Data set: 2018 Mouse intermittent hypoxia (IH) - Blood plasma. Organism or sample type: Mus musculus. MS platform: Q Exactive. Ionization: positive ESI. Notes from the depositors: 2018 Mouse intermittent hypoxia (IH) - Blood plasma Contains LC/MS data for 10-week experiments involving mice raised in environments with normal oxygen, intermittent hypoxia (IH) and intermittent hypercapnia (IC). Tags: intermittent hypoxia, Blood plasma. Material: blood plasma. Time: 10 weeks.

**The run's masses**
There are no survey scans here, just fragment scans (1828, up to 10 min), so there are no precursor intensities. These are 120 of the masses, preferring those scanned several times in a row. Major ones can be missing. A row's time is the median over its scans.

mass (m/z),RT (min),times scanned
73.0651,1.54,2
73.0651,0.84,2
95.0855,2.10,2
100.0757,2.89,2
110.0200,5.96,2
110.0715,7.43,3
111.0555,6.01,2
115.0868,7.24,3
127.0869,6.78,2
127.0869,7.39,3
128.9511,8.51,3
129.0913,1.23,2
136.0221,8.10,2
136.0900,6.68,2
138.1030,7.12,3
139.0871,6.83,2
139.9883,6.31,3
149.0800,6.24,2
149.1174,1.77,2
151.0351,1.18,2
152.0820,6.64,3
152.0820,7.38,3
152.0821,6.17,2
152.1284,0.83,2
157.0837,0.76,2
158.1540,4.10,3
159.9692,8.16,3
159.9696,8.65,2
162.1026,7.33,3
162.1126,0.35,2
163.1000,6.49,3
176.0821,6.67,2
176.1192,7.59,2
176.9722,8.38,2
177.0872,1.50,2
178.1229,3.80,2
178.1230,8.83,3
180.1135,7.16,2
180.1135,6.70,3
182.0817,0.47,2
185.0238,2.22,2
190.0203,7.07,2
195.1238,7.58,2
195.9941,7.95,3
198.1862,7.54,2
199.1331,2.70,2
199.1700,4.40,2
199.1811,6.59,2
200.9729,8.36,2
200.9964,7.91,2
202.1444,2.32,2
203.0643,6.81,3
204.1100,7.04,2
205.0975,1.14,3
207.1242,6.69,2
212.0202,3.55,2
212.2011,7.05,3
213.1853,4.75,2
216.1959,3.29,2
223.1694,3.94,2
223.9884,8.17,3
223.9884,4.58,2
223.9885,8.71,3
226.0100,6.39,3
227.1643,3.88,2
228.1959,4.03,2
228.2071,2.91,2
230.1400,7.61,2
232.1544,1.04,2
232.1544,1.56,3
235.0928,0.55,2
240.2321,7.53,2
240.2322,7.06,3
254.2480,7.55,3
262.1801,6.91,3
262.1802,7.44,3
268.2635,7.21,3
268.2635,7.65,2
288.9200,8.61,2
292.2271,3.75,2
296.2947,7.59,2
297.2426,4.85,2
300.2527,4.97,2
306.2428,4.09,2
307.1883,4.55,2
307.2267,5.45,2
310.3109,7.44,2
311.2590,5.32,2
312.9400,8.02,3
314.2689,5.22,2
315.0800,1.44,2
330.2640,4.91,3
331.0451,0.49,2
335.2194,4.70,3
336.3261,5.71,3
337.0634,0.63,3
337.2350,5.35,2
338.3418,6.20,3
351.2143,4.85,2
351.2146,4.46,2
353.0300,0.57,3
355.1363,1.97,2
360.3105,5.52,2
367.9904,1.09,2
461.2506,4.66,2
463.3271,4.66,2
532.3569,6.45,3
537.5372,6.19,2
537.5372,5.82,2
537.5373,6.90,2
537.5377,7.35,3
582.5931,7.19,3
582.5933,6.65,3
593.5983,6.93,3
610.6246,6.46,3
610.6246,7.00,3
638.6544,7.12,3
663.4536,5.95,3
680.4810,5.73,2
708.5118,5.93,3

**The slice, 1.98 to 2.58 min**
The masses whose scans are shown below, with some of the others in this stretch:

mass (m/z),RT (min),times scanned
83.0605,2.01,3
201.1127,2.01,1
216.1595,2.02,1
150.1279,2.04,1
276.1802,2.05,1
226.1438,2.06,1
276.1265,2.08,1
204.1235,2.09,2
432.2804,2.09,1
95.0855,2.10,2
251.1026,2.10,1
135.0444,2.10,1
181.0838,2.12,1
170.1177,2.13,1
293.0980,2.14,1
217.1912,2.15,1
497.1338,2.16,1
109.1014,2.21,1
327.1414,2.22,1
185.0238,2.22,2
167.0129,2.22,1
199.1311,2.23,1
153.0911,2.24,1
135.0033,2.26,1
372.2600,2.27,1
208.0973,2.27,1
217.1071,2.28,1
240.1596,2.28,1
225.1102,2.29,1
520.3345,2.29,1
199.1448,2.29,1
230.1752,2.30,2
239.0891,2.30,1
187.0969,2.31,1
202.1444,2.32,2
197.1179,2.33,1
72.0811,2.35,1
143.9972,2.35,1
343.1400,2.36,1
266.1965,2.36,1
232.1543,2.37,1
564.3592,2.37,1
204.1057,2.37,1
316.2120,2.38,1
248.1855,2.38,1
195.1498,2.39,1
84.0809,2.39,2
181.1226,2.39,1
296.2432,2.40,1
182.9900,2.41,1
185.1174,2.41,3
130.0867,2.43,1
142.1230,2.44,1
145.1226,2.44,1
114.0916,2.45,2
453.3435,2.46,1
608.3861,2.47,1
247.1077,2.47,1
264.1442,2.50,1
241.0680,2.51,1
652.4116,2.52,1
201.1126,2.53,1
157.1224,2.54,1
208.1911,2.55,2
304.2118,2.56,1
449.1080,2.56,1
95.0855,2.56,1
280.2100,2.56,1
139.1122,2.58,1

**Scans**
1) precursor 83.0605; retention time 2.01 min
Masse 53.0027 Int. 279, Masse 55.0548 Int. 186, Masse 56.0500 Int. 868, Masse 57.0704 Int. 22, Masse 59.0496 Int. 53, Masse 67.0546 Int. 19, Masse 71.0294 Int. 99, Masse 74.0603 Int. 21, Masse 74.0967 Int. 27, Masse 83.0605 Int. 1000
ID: Ion C4H7N2+, likely [M+H]+ of C4H6N2; structure open. Estimated probability 0.96.
Structure candidates for C4H6N2 [M+H]+, most likely first: 0.48 Fomepizole, Cc1cn[nH]c1 | 0.06 4-methylimidazole, Cc1cnc[nH]1 | 0.46 something else

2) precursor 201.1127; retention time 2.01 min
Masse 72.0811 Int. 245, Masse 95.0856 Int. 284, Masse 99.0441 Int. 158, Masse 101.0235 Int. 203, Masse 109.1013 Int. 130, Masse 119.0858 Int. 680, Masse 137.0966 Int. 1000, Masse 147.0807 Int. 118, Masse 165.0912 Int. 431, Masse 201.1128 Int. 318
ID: Fragments: 165.0912 C10H13O2+, 137.0966 C9H13O+, 119.0858 C9H11+. Ion formula C10H17O4+; adduct and structure open. Estimated probability 1.00.

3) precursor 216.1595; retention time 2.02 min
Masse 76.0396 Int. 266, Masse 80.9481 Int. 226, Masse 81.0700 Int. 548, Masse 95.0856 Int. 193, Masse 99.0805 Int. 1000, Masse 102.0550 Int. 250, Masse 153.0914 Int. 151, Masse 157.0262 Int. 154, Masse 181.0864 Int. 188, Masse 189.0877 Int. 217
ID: Fragment formulas: 102.0550 C4H8NO2+, 99.0805 C6H11O+, 81.0700 C6H9+, 76.0396 C2H6NO2+. Ion formula C11H22NO3+; adduct and structure open. Estimated probability 0.99.

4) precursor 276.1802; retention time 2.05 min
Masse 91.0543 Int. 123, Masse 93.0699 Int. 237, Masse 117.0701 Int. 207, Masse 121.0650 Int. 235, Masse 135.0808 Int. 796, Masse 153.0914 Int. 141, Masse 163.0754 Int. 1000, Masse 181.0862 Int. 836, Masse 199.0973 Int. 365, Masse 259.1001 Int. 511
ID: Assigned product ions: 199.0973 C10H15O4+, 181.0862 C10H13O3+, 163.0754 C10H11O2+, 135.0808 C9H11O+. Ion C13H26NO5+, likely [M+NH4]+ of C13H22O5; structure open. Estimated probability 0.92.

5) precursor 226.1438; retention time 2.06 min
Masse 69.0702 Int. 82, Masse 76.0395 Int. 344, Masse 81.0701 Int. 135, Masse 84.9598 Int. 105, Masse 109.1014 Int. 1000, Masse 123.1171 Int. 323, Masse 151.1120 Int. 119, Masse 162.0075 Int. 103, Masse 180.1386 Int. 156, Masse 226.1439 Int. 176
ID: Assigned product ions: 109.1014 C8H13+, 76.0395 C2H6NO2+. Ion C12H20NO3+, likely [M+H]+ of C12H19NO3; structure open. Estimated probability 0.73. Class: Carboxylic acids and derivatives.

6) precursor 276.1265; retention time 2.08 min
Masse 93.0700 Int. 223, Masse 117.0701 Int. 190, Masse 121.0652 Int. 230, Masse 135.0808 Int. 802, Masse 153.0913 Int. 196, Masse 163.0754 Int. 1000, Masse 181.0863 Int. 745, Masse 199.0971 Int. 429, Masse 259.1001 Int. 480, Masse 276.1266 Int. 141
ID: Assigned ions: 259.1001 C12H19O4S+, 199.0971 C10H15O4+, 181.0863 C10H13O3+, 163.0754 C10H11O2+, 135.0808 C9H11O+, 121.0652 C8H9O+. Ion formula C12H22NO4S+; adduct and structure open. Estimated probability 0.99.

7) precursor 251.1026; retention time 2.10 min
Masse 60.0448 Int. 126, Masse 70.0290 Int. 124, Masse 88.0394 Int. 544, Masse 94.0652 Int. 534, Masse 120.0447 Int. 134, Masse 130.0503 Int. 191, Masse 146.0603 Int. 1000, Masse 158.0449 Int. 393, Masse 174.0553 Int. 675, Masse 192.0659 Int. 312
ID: Assigned ions: 174.0553 C10H8NO2+, 146.0603 C9H8NO+. C12H14N2O4, [M+H]+, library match (level 2). SMILES C(C)(=O)NC(CC(=O)c1ccccc1N)C(=O)O

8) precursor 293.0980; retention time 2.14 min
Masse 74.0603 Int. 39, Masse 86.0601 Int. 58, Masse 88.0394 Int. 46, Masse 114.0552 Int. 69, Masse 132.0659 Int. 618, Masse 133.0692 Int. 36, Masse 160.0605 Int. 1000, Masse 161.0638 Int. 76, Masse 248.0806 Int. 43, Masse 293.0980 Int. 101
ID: Assigned ions: 160.0605 C6H10NO4+, 132.0659 C5H10NO3+, 114.0552 C5H8NO2+, 88.0394 C3H6NO2+, 86.0601 C4H8NO+, 74.0603 C3H8NO+. C10H16N2O8, seen as [M+H]+. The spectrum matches EDTA, O=C(O)CN(CCN(CC(=O)O)CC(=O)O)CC(=O)O (MSI level 2).

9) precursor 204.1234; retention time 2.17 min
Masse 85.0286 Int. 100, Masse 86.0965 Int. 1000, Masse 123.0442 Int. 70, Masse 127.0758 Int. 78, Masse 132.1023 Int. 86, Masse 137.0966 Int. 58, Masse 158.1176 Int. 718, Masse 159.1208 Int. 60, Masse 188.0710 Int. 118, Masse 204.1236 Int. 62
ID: Peaks explained: 158.1176 C8H16NO2+, 132.1023 C6H14NO2+, 86.0965 C5H12N+, 85.0286 C4H5O2+. Ion formula C9H18NO4+; adduct and structure open. Estimated probability 1.00. Class: Carboxylic acids and derivatives.

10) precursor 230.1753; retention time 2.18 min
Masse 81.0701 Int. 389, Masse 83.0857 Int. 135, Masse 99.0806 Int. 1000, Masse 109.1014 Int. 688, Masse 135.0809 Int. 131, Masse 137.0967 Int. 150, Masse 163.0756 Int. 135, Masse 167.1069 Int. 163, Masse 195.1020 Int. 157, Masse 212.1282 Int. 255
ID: Assigned product ions: 109.1014 C8H13+, 99.0806 C6H11O+, 81.0701 C6H9+. Ion C12H24NO3+, likely [M+H]+ of C12H23NO3; structure open. Estimated probability 0.79.

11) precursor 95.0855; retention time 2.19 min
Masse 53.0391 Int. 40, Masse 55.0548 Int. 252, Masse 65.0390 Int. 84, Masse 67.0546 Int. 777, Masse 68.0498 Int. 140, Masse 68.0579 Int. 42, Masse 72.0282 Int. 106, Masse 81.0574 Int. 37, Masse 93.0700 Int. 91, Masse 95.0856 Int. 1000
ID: Assigned ions: 67.0546 C5H7+, 65.0390 C5H5+, 55.0548 C4H7+, 53.0391 C4H5+. Ion formula C7H11+; adduct and structure open. Possibly formed in the source. Estimated probability 1.00.

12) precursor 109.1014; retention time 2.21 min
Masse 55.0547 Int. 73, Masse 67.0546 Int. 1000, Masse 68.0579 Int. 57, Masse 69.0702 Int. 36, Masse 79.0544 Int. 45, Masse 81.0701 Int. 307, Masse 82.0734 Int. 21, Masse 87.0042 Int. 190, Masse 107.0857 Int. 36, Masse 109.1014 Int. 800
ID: Assigned product ions: 81.0701 C6H9+, 67.0546 C5H7+. Ion formula C8H13+; adduct and structure open. Estimated probability 1.00.

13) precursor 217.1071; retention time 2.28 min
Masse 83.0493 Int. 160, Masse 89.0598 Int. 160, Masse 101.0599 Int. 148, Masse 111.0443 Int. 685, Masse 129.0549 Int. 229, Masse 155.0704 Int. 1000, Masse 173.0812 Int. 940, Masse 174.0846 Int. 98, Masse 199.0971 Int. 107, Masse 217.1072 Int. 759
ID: Losses from the precursor: H2O to 199.0971. Fragment formulas: 173.0812 C8H13O4+, 155.0704 C8H11O3+, 111.0443 C6H7O2+. [M+H]+ of C10H16O5; best candidate, uncertain: Lactone G (AA-DEG), O=C1CCCCC(=O)OCCOCCO1. Estimated probability 0.61.
Structure candidates for C10H16O5 [M+H]+, most likely first: 0.61 Lactone G (AA-DEG), O=C1CCCCC(=O)OCCOCCO1 | 0.39 something else

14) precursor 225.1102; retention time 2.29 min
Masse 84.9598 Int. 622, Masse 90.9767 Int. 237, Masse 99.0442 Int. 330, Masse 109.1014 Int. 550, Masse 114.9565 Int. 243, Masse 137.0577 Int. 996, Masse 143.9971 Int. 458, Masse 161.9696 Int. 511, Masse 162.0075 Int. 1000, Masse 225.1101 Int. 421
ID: Tentative composition C10H18NaO4+. The call may need more than this one scan.

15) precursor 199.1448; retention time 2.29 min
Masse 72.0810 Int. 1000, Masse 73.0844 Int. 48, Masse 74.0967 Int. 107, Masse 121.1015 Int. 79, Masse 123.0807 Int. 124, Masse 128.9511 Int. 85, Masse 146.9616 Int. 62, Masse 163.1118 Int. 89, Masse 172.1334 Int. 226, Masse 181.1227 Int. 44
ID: Losses from the precursor: HCN to 172.1334. Ion C10H19N2O2+, likely [M+H]+ of C10H18N2O2; structure open. Estimated probability 0.83.

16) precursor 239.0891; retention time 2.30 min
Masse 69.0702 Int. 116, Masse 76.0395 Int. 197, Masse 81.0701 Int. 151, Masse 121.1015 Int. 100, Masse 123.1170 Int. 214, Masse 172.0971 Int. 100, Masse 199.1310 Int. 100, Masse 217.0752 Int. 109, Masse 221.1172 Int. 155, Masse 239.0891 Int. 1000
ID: Appears at about the same time as scan 13, and the two masses fit one molecule, C10H16O5, as [M+H]+ there and [M+Na]+ here. That would make the ion C10H16NaO5+.

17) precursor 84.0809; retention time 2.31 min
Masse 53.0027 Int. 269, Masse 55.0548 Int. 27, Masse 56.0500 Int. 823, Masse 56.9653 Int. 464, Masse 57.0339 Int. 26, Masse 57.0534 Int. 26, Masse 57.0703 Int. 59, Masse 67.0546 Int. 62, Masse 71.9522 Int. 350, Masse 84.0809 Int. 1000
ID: Losses from the precursor: C2H4 to 56.0500. Fragment formulas: 67.0546 C5H7+, 56.0500 C3H6N+. Ion formula C5H10N+; adduct and structure open.

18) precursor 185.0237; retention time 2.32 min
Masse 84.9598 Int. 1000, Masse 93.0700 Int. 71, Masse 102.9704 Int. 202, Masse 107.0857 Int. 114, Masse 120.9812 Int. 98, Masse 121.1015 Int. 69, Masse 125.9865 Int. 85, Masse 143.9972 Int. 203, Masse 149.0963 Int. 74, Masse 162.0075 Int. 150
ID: Reads as inorganic or metal-containing ion. A better scan would help confirm this. Estimated probability 0.78.

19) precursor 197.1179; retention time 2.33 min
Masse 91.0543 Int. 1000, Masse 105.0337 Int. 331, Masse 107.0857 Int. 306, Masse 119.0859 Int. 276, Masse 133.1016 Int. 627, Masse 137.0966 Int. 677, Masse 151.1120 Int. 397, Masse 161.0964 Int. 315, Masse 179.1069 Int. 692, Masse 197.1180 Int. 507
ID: Losses from the precursor: H2O to 179.1069, CH2O2 to 151.1120, C2H4O2 to 137.0966, CH2O2 + H2O to 133.1016. Peaks explained: 179.1069 C11H15O2+, 137.0966 C9H13O+, 133.1016 C10H13+, 91.0543 C7H7+. Ion C11H17O3+, likely [M+H]+ of C11H16O3; structure open. Estimated probability 0.71.

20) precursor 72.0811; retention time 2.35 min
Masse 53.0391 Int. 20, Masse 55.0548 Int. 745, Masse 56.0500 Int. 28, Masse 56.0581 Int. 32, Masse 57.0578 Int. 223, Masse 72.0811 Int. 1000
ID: Losses from the precursor: NH3 to 55.0548. Ion formula C4H10N+; adduct and structure open. Estimated probability 1.00.

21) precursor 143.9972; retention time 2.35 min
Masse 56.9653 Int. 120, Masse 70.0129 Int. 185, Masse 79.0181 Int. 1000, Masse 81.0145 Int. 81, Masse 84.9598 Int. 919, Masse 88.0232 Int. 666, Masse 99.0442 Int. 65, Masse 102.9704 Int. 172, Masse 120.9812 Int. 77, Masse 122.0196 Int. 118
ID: Low-mass fragments fit 79.0181 C5H3O+. No formula scored well. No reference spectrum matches.

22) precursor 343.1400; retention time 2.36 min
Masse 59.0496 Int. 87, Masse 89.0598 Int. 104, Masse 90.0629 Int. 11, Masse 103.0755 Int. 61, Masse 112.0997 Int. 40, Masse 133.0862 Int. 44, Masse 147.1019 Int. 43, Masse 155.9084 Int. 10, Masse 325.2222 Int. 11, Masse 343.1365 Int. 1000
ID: Candidate ion formulas, none certain: C17H19N4O4+, score 0.68. Top candidate: [M+H]+ of C17H18N4O4. Assuming C17H19N4O4+: fragments: 103.0755 C5H11O2+, 59.0496 C3H7O+. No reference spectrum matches.

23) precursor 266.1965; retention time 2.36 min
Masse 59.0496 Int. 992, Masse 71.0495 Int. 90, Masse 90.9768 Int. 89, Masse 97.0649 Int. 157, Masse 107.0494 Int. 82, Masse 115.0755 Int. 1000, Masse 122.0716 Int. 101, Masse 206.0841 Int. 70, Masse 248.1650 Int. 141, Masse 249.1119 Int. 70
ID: Assigned product ions: 115.0755 C6H11O2+, 59.0496 C3H7O+. Tentative composition C12H28NO5+. Estimated probability 0.79.

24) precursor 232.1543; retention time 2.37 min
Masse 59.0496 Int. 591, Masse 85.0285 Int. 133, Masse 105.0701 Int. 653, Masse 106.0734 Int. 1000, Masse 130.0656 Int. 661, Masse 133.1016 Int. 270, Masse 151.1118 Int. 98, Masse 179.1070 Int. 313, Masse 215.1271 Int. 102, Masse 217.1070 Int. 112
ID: Losses from the precursor: NH3 to 215.1271. Fragments: 179.1070 C11H15O2+, 105.0701 C8H9+, 59.0496 C3H7O+. Ion formula C11H22NO4+; adduct and structure open. Estimated probability 0.93.

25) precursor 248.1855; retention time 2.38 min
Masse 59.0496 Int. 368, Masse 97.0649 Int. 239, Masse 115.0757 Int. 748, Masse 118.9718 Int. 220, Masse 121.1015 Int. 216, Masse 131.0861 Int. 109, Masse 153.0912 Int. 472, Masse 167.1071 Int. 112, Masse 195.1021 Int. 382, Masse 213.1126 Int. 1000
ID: Fragment formulas: 167.1071 C10H15O2+, 153.0912 C9H13O2+, 121.1015 C9H13+, 115.0757 C6H11O2+, 97.0649 C6H9O+, 59.0496 C3H7O+. Tentative composition C12H26NO4+. Estimated probability 0.82.

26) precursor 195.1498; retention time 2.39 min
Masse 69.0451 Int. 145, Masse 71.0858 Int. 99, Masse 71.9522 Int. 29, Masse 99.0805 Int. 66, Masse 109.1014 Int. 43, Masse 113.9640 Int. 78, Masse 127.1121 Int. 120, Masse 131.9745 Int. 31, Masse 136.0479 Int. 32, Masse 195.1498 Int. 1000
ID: Fragments: 127.1121 C8H15O+, 71.0858 C5H11+, 69.0451 C3H5N2+. Tentative composition C11H19N2O+. Estimated probability 0.87. Class: Azoles.

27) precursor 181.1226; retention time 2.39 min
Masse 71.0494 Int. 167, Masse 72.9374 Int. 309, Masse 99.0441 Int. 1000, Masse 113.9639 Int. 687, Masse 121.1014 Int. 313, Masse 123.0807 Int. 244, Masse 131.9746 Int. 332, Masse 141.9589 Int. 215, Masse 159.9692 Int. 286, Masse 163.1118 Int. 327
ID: Losses from the precursor: H2O to 163.1118, C2H4O2 to 121.1014. Fragment formulas: 163.1118 C11H15O+, 121.1014 C9H13+, 99.0441 C5H7O2+. Ion C11H17O2+, likely [M+H]+ of C11H16O2; structure open. Estimated probability 0.86.

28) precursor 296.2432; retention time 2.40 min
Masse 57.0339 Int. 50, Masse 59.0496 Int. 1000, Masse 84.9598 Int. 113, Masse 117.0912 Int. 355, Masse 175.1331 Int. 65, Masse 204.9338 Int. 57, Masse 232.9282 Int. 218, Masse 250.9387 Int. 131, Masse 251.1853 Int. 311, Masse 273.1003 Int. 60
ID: Losses from the precursor: C2H7N to 251.1853. Assigned product ions: 251.1853 C12H27O5+, 117.0912 C6H13O2+, 59.0496 C3H7O+, 57.0339 C3H5O+. Ion C14H34NO5+, likely [M+NH4]+ of C14H30O5; structure open. Estimated probability 0.75.
Structure candidates for C14H30O5 [M+NH4]+, most likely first: 0.39 CCOCC(C)OCC(C)OCC(C)OCC(C)O | 0.23 2-[2-[2-(2-ethoxypropoxy)propoxy]propoxy]propan-1-ol, CCOC(C)COC(C)COC(C)COC(C)CO | 0.38 something else

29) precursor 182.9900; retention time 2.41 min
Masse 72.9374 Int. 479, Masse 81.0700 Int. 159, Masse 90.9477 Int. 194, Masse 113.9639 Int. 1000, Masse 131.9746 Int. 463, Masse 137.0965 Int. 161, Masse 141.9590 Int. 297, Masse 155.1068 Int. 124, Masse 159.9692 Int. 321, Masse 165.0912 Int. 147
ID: Reads as inorganic or metal-containing ion. Estimated probability 0.80.

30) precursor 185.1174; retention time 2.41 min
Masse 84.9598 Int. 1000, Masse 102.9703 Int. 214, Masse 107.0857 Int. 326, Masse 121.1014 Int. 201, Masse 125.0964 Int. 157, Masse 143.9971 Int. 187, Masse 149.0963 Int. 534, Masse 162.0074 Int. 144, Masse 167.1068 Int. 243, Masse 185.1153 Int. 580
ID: Losses from the precursor: H2O to 167.1068, 2 H2O to 149.0963, C2H4O2 to 125.0964, CH2O2 + H2O to 121.1014. Low-mass fragments fit 125.0964 C8H13O+, 121.1014 C9H13+, 107.0857 C8H11+. No formula scored well. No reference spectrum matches.

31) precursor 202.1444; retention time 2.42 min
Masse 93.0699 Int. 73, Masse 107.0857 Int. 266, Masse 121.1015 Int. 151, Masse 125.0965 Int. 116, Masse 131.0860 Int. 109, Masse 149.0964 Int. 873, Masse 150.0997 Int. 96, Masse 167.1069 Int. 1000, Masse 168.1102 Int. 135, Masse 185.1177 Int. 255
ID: Peaks explained: 167.1069 C10H15O2+, 149.0964 C10H13O+, 121.1015 C9H13+, 107.0857 C8H11+. Level 3: related to the [M+NH4]+ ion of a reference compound, CC(C)(O)C1CC=C(CCO)C(O)C1, with -CH4 (-16.0313 Da). 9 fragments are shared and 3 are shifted. Ion C10H20NO3+, neutral C10H16O3. The formula is firmer than the structure.

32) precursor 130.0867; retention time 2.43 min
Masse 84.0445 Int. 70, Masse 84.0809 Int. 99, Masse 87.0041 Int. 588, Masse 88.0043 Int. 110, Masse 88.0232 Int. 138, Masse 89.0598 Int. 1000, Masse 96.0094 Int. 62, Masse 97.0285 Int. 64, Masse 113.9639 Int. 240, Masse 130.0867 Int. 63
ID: Assigned product ions: 89.0598 C4H9O2+, 84.0809 C5H10N+, 84.0445 C4H6NO+. Tentative composition C6H12NO2+. Some main peaks are unassigned, so the spectrum may be mixed.

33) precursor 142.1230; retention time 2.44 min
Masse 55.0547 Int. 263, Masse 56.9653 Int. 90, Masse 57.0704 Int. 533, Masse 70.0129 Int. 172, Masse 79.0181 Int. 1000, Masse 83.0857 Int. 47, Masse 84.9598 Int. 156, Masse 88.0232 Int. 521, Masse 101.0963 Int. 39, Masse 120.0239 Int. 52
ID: Ion formula C8H16NO+; adduct and structure open. This ion alone may not settle the call. Some main peaks are unassigned, so the spectrum may be mixed.

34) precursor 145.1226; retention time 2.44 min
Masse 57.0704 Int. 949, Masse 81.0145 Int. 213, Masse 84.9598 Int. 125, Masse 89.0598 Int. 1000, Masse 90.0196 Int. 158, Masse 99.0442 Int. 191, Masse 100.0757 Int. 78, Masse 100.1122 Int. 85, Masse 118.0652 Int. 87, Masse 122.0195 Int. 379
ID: Losses from the precursor: C4H8 to 89.0598. Ion C8H17O2+, likely [M+H]+ of C8H16O2; structure open. Estimated probability 0.86.

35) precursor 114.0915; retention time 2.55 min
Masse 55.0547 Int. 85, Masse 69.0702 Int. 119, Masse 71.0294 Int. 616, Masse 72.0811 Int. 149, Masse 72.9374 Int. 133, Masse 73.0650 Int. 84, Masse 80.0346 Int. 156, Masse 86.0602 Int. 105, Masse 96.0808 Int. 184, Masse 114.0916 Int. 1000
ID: Losses from the precursor: H2O to 96.0808, C2H4 to 86.0602, C2H2O to 72.0811, CH3NO to 69.0702. Peaks explained: 96.0808 C6H10N+, 72.0811 C4H10N+, 69.0702 C5H9+. Ion C6H12NO+, likely [M+H]+ of C6H11NO; structure open.

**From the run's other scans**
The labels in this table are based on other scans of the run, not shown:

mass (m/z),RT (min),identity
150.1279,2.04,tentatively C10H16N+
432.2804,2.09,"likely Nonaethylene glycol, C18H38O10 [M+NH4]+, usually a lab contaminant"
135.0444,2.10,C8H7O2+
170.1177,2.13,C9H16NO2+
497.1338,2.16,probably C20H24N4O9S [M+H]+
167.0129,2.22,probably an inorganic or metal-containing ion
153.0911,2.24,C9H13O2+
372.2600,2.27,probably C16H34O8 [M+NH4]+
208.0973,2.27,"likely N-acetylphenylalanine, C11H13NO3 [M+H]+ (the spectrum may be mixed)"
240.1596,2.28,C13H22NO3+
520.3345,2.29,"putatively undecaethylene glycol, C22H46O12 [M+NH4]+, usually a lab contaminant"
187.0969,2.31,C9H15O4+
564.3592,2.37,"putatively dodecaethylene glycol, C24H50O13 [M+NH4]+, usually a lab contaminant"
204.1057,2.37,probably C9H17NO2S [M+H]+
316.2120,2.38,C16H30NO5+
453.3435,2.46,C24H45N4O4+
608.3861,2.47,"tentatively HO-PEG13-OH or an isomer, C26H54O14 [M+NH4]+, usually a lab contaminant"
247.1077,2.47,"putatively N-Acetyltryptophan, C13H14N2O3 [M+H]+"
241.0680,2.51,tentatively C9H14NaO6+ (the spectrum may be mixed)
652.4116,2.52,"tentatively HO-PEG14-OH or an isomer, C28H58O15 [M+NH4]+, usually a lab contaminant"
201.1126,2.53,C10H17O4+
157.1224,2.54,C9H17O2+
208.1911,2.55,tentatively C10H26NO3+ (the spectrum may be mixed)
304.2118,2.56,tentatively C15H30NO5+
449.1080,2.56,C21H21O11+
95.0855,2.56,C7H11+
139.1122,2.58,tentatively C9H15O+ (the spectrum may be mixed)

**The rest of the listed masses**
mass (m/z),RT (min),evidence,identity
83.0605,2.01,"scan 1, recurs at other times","probably C4H6N2 [M+H]+ (perhaps background, or a peak's tail)"
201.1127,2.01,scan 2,C10H17O4+
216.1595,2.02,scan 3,C11H22NO3+
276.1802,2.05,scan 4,probably C13H22O5 [M+NH4]+
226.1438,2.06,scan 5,probably C12H19NO3 [M+H]+
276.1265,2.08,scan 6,C12H22NO4S+
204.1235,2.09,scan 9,C9H18NO4+
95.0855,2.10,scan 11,C7H11+
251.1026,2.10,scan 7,"putatively CC(=O)NC(CC(=O)c1ccccc1N)C(=O)O, C12H14N2O4 [M+H]+"
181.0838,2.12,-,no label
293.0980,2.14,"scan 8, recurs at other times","putatively EDTA, C10H16N2O8 [M+H]+, usually a lab contaminant (perhaps background, or a peak's tail)"
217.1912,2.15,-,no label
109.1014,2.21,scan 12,C8H13+
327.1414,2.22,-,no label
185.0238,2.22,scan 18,probably an inorganic or metal-containing ion
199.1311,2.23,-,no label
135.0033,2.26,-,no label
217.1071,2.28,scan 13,"tentatively Lactone G (AA-DEG), C10H16O5 [M+H]+, usually a lab contaminant"
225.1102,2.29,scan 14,tentatively C10H18NaO4+
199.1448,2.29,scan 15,probably C10H18N2O2 [M+H]+
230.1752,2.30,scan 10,probably C12H23NO3 [M+H]+
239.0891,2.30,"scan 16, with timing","probably [M+Na]+ of the molecule that gives 217.1071 (tentatively Lactone G (AA-DEG)), usually a lab contaminant"
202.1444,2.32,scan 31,probably C10H16O3 [M+NH4]+
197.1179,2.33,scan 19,probably C11H16O3 [M+H]+
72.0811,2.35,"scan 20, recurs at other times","C4H10N+ (perhaps background, or a peak's tail)"
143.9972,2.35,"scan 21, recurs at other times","no label (perhaps background, or a peak's tail)"
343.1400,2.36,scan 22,no label
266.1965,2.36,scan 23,tentatively C12H28NO5+
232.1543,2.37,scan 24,C11H22NO4+
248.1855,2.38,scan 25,tentatively C12H26NO4+
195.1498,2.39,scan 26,tentatively C11H19N2O+
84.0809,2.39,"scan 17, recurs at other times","probably C5H10N+ (perhaps background, or a peak's tail)"
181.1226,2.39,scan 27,probably C11H16O2 [M+H]+
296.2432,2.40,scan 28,probably C14H30O5 [M+NH4]+
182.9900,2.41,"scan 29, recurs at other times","probably an inorganic or metal-containing ion (perhaps background, or a peak's tail)"
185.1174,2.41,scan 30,no label
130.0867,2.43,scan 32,tentatively C6H12NO2+ (the spectrum may be mixed)
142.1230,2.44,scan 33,probably C8H16NO+ (the spectrum may be mixed)
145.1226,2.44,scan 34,probably C8H16O2 [M+H]+
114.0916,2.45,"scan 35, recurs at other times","probably C6H11NO [M+H]+ (perhaps background, or a peak's tail)"
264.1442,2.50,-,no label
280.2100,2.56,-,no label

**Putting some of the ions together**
- At 2.28 min, 2 masses probably come from one molecule, tentatively Lactone G (AA-DEG) (C10H16O5), usually a lab contaminant: 217.1071 [M+H]+ and 239.0891 [M+Na]+.